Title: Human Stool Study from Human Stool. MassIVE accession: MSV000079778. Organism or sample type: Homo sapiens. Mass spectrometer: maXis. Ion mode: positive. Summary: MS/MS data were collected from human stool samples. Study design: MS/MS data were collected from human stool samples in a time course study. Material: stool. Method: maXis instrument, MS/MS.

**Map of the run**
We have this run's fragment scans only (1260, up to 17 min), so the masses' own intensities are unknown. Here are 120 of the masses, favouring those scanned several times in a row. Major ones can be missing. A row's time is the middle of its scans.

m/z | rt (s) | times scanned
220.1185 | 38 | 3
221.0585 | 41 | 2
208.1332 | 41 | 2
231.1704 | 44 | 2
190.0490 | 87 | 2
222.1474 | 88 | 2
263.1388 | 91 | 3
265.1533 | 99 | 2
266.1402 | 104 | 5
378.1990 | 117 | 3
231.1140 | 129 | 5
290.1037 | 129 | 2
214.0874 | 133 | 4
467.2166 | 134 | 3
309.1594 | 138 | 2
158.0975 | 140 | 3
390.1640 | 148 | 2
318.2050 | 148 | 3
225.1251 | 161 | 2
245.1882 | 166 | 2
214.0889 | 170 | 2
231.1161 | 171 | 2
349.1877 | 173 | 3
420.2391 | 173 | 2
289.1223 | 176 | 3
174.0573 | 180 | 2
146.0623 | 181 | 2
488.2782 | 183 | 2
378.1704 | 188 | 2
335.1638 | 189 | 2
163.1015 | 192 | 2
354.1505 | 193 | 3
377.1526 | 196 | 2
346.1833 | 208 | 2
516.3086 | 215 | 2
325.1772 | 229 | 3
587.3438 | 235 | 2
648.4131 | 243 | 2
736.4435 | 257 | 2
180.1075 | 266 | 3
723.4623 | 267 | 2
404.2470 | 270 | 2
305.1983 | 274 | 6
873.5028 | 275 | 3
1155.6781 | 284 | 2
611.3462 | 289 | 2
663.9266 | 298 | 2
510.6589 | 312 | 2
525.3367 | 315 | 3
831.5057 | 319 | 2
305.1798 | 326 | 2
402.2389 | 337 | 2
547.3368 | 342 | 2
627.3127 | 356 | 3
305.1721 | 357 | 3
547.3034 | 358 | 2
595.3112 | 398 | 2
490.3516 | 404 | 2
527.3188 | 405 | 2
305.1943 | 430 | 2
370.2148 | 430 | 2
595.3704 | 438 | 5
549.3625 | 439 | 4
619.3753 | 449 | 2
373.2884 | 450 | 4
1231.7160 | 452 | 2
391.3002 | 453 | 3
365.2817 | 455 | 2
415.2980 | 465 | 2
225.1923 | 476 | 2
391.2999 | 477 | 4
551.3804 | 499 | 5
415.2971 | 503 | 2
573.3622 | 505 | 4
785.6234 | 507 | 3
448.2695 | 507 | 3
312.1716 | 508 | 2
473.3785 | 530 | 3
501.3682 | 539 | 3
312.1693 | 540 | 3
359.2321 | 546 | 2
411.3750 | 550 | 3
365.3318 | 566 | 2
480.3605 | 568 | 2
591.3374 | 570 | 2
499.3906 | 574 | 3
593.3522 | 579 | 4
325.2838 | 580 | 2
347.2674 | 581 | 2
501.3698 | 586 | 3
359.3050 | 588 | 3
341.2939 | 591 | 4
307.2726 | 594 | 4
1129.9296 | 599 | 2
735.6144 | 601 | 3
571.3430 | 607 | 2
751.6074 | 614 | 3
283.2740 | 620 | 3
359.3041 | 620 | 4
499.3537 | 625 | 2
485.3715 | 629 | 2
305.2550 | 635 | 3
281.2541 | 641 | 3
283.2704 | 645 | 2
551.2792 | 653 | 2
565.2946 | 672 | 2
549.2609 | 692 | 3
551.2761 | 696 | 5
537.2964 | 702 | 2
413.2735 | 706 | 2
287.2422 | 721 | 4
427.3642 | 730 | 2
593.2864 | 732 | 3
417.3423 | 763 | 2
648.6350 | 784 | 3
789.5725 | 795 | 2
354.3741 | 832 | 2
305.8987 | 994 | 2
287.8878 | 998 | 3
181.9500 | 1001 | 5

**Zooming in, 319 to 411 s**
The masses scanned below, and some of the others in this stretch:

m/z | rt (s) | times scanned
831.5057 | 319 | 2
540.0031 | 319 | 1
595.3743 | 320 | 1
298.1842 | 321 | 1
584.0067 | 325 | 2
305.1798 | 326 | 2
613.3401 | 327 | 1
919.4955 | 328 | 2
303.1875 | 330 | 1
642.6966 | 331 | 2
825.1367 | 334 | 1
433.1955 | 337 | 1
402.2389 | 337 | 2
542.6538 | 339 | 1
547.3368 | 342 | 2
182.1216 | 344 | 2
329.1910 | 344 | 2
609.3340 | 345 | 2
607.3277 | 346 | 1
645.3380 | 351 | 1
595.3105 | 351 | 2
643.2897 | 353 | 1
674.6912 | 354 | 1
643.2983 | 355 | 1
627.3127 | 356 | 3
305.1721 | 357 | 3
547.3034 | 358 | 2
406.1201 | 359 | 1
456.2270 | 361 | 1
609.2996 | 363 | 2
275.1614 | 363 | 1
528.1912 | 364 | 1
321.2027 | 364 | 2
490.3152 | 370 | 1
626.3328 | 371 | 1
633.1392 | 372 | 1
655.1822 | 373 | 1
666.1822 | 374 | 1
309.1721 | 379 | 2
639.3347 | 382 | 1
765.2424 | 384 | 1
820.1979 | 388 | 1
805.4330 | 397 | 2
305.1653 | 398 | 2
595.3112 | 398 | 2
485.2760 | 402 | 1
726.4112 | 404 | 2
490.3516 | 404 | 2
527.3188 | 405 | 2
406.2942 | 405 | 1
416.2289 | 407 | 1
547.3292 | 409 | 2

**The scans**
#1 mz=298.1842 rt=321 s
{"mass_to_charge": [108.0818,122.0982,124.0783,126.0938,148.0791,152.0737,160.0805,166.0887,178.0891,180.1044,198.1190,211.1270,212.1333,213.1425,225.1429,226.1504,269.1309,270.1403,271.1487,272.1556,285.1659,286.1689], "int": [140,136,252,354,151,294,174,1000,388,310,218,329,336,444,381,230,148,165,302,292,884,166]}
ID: Small ions: 122.0982 C8H12N+, 108.0818 C7H10N+.

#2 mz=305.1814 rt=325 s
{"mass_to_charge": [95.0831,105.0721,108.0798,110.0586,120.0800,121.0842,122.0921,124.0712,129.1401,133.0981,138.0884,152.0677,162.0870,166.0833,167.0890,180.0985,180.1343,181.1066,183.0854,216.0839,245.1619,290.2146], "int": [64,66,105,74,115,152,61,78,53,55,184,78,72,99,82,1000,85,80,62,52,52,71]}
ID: Candidate ion formulas, none certain: C12H25N4O5+, score 0.16. Small ions: 129.1401 C7H17N2+, 121.0842 C5H13O3+.

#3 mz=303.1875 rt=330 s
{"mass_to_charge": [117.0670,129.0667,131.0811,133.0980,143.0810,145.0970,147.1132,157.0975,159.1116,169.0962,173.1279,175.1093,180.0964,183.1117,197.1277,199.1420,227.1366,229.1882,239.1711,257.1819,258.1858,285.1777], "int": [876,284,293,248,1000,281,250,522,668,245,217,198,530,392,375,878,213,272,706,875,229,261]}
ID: Losses from the precursor: H2O to 285.1777, CH2O2 to 257.1819, CH2O2 + H2O to 239.1711, C2H2O3 to 229.1882.

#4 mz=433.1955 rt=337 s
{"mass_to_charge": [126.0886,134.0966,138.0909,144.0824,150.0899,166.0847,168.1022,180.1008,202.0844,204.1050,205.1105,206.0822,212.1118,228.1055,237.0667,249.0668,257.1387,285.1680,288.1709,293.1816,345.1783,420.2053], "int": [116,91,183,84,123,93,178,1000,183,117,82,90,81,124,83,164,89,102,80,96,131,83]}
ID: [M+H]+ of C21H23F3N6O; best candidate, uncertain: Vofopitant, COc1ccc(-n2nnnc2C(F)(F)F)cc1CNC1CCCNC1c1ccccc1. A better scan would help confirm this.
Candidates for C21H23F3N6O [M+H]+, with the chance of each:
0.52 Vofopitant, COc1ccc(-n2nnnc2C(F)(F)F)cc1CNC1CCCNC1c1ccccc1
0.48 not listed
Peaks:
293.1816 = C17H23F2N2+
257.1387 = C14H17N4O+
249.0668 = C10H7F2N6+
212.1118 = C6H13F3N5+
206.0822 = C9H9FN5+
205.1105 = C10H13N4O+
202.0844 = C10H11F3N+
166.0847 = C7H11F3N+
138.0909 = C8H12NO+

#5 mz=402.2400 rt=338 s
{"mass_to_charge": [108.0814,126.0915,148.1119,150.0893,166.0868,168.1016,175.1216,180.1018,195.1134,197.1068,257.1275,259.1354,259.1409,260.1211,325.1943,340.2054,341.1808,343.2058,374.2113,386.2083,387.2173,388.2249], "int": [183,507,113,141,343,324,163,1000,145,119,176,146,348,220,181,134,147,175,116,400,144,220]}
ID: Losses from the precursor: C2H4 to 374.2113. Small ions: 108.0814 C7H10N+.

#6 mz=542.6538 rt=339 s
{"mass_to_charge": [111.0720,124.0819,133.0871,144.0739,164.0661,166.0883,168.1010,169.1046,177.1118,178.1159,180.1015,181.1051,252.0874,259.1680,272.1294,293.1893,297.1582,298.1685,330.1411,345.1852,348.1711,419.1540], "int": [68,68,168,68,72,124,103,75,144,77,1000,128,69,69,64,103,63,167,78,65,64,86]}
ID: No annotation.

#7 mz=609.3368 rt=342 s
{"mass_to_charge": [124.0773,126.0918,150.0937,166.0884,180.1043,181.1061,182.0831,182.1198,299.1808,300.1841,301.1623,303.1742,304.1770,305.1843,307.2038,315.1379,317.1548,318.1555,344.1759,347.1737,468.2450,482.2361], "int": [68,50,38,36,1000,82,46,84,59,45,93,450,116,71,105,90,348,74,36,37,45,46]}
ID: Tentative composition C33H45N4O7+.

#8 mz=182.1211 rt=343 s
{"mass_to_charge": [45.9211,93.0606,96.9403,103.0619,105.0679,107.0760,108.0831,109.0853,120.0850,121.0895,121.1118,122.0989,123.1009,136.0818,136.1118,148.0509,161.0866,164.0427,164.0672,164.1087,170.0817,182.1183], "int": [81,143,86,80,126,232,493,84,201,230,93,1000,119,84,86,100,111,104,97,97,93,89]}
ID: Losses from the precursor: C2H4O2 to 122.0989.

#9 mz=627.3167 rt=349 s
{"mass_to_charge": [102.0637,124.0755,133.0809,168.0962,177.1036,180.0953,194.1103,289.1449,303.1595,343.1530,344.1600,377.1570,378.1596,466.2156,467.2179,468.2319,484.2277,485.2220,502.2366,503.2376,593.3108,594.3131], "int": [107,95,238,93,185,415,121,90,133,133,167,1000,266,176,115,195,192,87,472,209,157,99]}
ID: Unknown.

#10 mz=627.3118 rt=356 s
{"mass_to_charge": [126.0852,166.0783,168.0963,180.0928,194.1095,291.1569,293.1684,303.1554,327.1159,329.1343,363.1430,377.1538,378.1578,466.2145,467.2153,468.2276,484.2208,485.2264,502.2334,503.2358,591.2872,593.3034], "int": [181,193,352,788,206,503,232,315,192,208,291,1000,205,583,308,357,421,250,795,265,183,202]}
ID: Candidate ion formulas, none certain: C30H47N2O12+, score 0.10. Losses from the precursor: 2 H2O to 591.2872.

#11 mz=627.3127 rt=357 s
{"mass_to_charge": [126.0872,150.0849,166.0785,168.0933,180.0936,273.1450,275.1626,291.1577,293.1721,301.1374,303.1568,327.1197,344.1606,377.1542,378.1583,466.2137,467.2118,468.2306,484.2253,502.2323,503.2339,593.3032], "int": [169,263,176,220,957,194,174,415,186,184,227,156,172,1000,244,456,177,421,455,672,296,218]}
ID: Not annotated.

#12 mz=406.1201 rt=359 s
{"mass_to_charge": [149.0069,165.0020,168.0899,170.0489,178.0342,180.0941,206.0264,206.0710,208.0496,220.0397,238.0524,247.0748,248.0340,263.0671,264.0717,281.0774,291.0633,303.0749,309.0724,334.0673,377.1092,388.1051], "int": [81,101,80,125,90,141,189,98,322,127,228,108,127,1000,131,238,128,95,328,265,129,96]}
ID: [M+H]+ of C19H17F2N3O5; best candidate, uncertain: Cabotegravir, CC1COC2Cn3cc(C(=O)NCc4ccc(F)cc4F)c(=O)c(O)c3C(=O)N12.
Candidates for C19H17F2N3O5 [M+H]+, with the chance of each:
0.58 Cabotegravir, CC1COC2Cn3cc(C(=O)NCc4ccc(F)cc4F)c(=O)c(O)c3C(=O)N12
0.42 not listed
Peaks:
334.0673 = C15H10F2N3O4+
281.0774 = C18H11F2O+

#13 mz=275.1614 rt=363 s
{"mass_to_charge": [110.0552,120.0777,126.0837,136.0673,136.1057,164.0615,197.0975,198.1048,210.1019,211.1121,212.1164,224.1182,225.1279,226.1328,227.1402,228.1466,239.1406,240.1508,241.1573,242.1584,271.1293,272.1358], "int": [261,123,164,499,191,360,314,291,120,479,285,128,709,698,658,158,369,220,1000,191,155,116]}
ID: Losses from the precursor: 2 H2O to 239.1406.

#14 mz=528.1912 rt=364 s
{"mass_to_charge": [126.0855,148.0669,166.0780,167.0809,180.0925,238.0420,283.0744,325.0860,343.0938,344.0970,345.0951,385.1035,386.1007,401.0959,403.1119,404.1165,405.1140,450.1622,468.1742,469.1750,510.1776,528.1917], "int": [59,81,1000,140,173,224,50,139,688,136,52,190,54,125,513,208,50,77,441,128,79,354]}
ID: Candidate ion formulas, none certain: C33H26N3O4+, score 0.16. Losses from the precursor: C2H4O2 to 468.1742.

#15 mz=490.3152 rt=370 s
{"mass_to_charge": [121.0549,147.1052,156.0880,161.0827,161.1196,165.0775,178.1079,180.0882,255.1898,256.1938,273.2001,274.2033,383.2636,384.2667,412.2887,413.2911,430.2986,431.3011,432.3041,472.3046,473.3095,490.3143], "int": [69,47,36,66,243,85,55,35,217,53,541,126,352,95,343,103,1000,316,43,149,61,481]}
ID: Losses from the precursor: H2O to 472.3046, C2H4O2 to 430.2986.

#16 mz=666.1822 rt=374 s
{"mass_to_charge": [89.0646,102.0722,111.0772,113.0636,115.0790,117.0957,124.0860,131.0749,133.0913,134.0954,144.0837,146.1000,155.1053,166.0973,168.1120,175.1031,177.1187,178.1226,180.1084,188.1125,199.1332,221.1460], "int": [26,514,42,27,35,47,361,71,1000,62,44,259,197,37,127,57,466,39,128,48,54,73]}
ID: Unknown.

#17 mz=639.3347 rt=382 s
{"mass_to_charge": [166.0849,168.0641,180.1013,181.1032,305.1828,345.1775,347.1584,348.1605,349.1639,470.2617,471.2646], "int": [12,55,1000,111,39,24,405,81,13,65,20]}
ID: Likely formula C34H46N4O8 ([M+H]+, ion C34H47N4O8+). Likely class: Tetrapyrroles and derivatives.
Peaks:
470.2617 = C26H36N3O5+
180.1013 = C10H14NO2+

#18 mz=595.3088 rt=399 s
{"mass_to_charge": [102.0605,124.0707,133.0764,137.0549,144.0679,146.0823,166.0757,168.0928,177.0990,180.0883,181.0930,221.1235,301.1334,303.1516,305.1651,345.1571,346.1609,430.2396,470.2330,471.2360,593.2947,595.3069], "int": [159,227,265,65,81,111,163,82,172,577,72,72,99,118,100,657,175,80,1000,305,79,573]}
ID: Tentative composition C30H44N4NaO7+. Another ion of the same compound would help confirm this.
Peaks:
595.3069 = C30H44N4NaO7+ precursor
180.0883 = C6H14NO5+
146.0823 = C6H12NO3+
137.0549 = C3H9N2O4+
133.0764 = C8H9N2+

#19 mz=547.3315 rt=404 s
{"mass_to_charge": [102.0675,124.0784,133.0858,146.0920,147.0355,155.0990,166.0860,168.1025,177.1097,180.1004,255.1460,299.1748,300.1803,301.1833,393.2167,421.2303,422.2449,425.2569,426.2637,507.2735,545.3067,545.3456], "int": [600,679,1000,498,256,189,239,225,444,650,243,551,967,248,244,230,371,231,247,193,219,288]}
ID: Tentative composition C24H51O13+. A better scan would help confirm this. Much of the strong signal is not assigned to this ion.

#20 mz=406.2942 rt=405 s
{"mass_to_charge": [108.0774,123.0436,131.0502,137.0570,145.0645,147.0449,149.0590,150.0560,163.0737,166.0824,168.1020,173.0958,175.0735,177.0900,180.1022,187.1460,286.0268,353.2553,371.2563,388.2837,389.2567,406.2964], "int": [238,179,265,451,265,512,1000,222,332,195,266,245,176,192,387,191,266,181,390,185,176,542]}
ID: Tentative composition C24H40NO4+.
Peaks:
406.2964 = C24H40NO4+ precursor
388.2837 = C24H38NO3+
371.2563 = C24H35O3+
187.1460 = C14H19+
180.1022 = C10H14NO2+
177.0900 = C11H13O2+
175.0735 = C11H11O2+
173.0958 = C12H13O+
168.1020 = C9H14NO2+
163.0737 = C10H11O2+
150.0560 = C8H8NO2+
149.0590 = C9H9O2+
147.0449 = C9H7O2+
145.0645 = C10H9O+
131.0502 = C9H7O+
123.0436 = C7H7O2+

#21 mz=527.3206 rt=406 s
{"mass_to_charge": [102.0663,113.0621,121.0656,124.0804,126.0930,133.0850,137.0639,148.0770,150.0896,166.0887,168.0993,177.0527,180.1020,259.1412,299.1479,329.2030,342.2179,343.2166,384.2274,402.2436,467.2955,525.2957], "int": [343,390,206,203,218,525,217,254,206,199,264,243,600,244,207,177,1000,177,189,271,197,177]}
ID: Tentative composition C29H43N4O5+. A better scan would help confirm this.
Peaks:
467.2955 = C28H39N2O4+
384.2274 = C22H30N3O3+
343.2166 = C19H27N4O2+
342.2179 = C20H28N3O2+
180.1020 = C10H14NO2+
168.0993 = C4H14N3O4+
148.0770 = C9H10NO+
126.0930 = C7H12NO+
121.0656 = C8H9O+
102.0663 = C3H8N3O+

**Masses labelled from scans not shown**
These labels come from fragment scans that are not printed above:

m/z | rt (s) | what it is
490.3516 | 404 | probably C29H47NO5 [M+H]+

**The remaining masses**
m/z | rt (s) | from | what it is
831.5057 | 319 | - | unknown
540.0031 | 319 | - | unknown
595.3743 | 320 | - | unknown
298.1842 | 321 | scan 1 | unknown
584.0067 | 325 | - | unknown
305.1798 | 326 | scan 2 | unknown
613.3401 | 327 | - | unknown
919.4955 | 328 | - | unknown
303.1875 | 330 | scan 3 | unknown
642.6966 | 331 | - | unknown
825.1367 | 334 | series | probably an ethoxylated polymer, one of a series with steps of C2H4O
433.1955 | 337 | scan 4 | tentatively Vofopitant, C21H23F3N6O [M+H]+
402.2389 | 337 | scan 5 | unknown
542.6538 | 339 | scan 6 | unknown
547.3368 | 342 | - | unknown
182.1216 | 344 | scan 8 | unknown
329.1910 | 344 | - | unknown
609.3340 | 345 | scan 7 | tentatively C33H45N4O7+
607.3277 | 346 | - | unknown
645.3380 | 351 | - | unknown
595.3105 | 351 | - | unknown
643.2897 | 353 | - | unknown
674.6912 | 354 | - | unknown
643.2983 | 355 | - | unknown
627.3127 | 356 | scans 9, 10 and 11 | unknown
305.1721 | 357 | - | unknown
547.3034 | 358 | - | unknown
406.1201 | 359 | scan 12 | tentatively Cabotegravir, C19H17F2N3O5 [M+H]+
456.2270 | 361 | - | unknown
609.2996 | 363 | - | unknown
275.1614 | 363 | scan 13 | unknown
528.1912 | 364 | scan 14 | unknown
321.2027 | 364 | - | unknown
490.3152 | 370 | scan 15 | unknown
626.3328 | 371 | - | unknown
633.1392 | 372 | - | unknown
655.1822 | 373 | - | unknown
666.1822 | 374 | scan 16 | unknown
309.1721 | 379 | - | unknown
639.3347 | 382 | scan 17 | probably C34H46N4O8 [M+H]+
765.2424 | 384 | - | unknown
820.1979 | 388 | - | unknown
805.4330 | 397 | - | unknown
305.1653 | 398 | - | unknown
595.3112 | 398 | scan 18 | tentatively C30H44N4NaO7+
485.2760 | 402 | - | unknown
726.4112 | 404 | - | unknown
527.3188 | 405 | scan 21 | tentatively C29H43N4O5+
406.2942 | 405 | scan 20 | tentatively C24H40NO4+
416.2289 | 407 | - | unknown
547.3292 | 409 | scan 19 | tentatively C24H51O13+ (the spectrum may be mixed)